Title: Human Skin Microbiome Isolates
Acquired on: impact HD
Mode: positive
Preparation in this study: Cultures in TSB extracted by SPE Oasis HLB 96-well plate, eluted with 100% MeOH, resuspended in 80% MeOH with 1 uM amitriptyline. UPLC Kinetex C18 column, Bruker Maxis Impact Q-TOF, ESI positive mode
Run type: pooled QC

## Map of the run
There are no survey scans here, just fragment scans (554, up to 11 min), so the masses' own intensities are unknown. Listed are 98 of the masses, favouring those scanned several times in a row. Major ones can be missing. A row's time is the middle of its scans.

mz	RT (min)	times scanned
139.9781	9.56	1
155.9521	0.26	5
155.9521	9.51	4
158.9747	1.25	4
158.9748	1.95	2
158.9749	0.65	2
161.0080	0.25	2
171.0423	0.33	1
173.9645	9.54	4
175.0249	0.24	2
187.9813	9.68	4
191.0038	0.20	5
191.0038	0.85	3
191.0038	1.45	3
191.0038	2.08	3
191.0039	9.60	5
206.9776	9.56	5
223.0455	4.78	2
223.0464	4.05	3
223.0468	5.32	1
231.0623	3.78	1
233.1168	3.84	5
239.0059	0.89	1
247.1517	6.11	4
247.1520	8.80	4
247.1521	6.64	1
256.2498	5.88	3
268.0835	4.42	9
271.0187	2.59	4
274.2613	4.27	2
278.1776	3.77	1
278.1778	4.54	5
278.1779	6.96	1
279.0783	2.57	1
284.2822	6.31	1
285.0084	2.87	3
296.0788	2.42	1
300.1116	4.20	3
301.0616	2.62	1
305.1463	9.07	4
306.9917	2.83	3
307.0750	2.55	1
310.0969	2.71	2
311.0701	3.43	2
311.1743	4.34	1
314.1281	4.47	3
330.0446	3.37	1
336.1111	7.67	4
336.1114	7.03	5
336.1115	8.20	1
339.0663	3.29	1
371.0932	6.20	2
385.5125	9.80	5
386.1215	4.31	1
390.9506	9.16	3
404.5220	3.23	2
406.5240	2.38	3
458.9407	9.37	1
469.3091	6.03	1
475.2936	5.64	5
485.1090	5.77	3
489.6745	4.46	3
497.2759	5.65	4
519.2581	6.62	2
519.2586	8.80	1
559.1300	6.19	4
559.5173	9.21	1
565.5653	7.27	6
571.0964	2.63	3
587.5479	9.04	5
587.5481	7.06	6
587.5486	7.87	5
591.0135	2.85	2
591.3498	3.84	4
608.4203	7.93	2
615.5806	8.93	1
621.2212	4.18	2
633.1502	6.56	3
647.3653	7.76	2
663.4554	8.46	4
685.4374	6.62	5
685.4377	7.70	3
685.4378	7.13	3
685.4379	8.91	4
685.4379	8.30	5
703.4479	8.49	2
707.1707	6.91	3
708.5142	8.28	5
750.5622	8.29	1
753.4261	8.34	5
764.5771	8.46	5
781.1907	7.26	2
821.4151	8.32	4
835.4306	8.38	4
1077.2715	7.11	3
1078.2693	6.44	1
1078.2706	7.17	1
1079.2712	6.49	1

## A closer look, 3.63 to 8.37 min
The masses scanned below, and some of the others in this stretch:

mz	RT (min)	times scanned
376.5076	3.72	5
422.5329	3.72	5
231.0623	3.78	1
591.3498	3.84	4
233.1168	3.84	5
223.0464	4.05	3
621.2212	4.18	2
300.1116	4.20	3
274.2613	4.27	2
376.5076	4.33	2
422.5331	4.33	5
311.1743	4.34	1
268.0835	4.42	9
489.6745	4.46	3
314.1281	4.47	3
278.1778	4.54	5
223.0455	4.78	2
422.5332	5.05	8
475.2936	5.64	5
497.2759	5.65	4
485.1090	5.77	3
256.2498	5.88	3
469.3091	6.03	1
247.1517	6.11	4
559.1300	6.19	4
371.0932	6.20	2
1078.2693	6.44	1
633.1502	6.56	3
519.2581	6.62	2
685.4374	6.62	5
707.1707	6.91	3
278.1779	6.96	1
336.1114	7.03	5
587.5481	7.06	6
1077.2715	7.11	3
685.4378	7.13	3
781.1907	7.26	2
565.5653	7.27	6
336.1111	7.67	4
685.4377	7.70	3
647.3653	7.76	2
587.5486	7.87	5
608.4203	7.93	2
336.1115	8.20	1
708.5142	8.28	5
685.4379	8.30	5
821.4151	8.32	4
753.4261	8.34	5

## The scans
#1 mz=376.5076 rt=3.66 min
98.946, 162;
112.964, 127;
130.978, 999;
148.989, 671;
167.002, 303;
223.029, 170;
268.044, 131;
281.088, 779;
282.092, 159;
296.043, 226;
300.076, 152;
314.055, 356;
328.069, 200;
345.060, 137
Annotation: Reads as inorganic or metal-containing ion. This scan alone may not settle the call. (p = 0.78)

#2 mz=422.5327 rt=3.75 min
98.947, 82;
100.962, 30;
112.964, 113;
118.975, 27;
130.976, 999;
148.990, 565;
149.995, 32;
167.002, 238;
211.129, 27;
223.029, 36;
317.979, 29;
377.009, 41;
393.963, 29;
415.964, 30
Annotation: Reads as inorganic or metal-containing ion. (p = 0.80)

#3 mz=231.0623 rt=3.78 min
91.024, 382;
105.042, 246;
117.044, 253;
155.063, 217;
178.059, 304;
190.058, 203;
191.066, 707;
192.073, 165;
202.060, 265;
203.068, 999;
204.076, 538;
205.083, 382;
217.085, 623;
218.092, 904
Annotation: Mass differences fit CO to 203.068.

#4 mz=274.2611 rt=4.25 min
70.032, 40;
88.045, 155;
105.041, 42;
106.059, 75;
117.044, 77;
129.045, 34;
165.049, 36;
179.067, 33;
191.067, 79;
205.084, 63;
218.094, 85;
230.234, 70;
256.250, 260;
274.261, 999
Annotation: Mass differences fit H2O to 256.250.

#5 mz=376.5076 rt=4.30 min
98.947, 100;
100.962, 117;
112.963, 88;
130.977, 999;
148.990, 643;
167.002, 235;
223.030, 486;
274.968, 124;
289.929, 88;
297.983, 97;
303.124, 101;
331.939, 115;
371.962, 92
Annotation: Reads as inorganic or metal-containing ion. This scan alone may not settle the call. (p = 0.78)

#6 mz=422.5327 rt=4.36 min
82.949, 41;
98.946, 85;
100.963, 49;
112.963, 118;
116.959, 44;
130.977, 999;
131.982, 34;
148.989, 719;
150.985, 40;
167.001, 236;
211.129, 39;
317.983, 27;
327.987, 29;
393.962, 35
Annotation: Reads as inorganic or metal-containing ion. (p = 0.80)

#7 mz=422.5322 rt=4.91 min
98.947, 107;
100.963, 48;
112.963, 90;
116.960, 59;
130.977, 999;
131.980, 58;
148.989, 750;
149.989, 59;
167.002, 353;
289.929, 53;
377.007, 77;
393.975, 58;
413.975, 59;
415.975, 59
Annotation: Reads as inorganic or metal-containing ion. (p = 0.80)

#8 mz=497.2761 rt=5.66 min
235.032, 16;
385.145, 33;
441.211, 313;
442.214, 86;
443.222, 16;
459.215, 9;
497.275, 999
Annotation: Best ion formula, uncertain: C26H34N8NaO+. This scan alone may not settle the call. (p = 0.78).
Peaks:
  441.211 = C22H26N8NaO+ loss of C4H8
  497.275 = precursor

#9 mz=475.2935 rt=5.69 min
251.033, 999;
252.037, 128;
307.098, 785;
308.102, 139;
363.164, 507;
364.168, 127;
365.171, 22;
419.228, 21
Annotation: Best ion formula, uncertain: C26H35N8O+. Another ion of the same compound would help confirm this. Much of the strong signal is not assigned to this ion.

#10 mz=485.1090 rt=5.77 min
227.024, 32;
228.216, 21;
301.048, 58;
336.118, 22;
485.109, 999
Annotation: Reads as siloxane background ion. This scan alone may not settle the call. (p = 0.93)

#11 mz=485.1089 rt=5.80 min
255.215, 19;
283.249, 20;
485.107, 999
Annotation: Reads as siloxane background ion. This scan alone may not settle the call. (p = 0.93)

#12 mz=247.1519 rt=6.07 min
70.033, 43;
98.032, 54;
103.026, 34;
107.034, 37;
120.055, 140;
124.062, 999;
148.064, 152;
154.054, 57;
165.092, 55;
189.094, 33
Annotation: Unassigned.

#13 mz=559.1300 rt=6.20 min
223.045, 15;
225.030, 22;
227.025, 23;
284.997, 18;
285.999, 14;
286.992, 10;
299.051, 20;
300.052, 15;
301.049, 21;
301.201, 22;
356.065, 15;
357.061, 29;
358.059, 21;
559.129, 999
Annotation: Best ion formula, uncertain: C26H25ClN6NaO3S+. This scan alone may not settle the call. (p = 0.69).
Chance of each structure for C26H25ClN6O3S [M+Na]+:
  N#CCCN(C1CCCC1)S(=O)(=O)c1ccc(Nc2ncc3c(n2)-c2ccc(Cl)cc2NC(=O)C3)cc1, p=8%
  [C-]#[N+]CCN(C1CCCC1)S(=O)(=O)c1ccc(Nc2ncc3c(n2)-c2ccc(Cl)cc2NC(=O)C3)cc1, p=3%
  not listed, p=89%
Peaks:
  223.045 = C14H9NS+•
  285.999 = C11H6ClN3NaO3+
  559.129 = precursor

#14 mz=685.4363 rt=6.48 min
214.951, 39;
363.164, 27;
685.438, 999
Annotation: Best ion formula, uncertain: C42H63NaO4P+. This scan alone may not settle the call.

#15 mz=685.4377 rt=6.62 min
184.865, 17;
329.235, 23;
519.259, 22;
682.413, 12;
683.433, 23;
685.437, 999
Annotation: Best ion formula, uncertain: C42H63NaO4P+. This scan alone may not settle the call.

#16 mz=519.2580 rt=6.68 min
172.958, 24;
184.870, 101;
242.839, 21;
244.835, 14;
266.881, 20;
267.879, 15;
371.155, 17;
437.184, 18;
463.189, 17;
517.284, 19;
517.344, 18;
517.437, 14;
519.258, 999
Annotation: Best ion formula, uncertain: C27H34F3N4O3+. This scan alone may not settle the call.

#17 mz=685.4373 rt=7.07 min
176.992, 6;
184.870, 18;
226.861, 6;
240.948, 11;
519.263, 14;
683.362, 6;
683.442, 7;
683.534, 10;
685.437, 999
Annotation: Composition C42H63NaO4P+; not identified further. Another ion of the same compound would help confirm this.

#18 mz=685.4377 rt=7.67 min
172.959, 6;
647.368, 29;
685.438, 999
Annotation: Composition C42H63NaO4P+; not identified further. Another ion of the same compound would help confirm this.

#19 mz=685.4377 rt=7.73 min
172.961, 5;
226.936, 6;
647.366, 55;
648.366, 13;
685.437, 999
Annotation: Best ion formula, uncertain: C42H63NaO4P+. Another ion of the same compound would help confirm this.

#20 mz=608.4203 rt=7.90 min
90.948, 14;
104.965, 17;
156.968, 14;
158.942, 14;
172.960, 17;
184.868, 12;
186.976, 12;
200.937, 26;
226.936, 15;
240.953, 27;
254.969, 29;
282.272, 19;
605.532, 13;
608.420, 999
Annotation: Best ion formula, uncertain: C31H64NO6P2+. This scan alone may not settle the call.

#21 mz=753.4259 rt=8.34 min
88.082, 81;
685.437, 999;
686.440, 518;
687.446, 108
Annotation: Tentative formulas, best first: C40H67O9P2+ 0.09.

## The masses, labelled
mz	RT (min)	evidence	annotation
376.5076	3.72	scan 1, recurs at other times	probably an inorganic or metal-containing ion (perhaps background, or a peak's tail)
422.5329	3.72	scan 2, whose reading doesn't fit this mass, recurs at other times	no label (perhaps background, or a peak's tail)
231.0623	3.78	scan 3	no label
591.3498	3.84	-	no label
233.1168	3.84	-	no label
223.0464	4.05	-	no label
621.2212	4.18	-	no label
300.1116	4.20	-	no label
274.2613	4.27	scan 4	no label
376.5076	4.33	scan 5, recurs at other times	probably an inorganic or metal-containing ion (perhaps background, or a peak's tail)
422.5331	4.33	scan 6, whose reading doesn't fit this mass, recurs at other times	no label (perhaps background, or a peak's tail)
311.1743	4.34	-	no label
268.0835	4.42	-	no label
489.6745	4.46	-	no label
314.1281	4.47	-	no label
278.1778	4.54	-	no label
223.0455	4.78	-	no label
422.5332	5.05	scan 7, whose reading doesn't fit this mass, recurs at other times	no label (perhaps background, or a peak's tail)
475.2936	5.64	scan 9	tentatively C26H35N8O+ (the spectrum may be mixed)
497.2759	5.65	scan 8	tentatively C26H34N8NaO+
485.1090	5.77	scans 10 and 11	probably a siloxane background ion
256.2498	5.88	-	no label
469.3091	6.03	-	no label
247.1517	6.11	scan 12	no label
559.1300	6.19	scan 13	tentatively C26H25ClN6NaO3S+
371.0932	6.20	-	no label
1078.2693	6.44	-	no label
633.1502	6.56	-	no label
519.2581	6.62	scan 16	tentatively C27H34F3N4O3+
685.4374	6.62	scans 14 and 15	tentatively C42H63NaO4P+
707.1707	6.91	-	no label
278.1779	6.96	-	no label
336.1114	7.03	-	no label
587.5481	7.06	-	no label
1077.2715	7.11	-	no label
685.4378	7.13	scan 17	probably C42H63NaO4P+
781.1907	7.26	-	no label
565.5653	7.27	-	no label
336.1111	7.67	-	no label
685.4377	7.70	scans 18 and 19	probably C42H63NaO4P+
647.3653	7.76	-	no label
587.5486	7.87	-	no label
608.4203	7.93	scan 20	tentatively C31H64NO6P2+
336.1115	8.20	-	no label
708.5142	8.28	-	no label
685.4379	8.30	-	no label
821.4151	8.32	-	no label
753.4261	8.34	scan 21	no label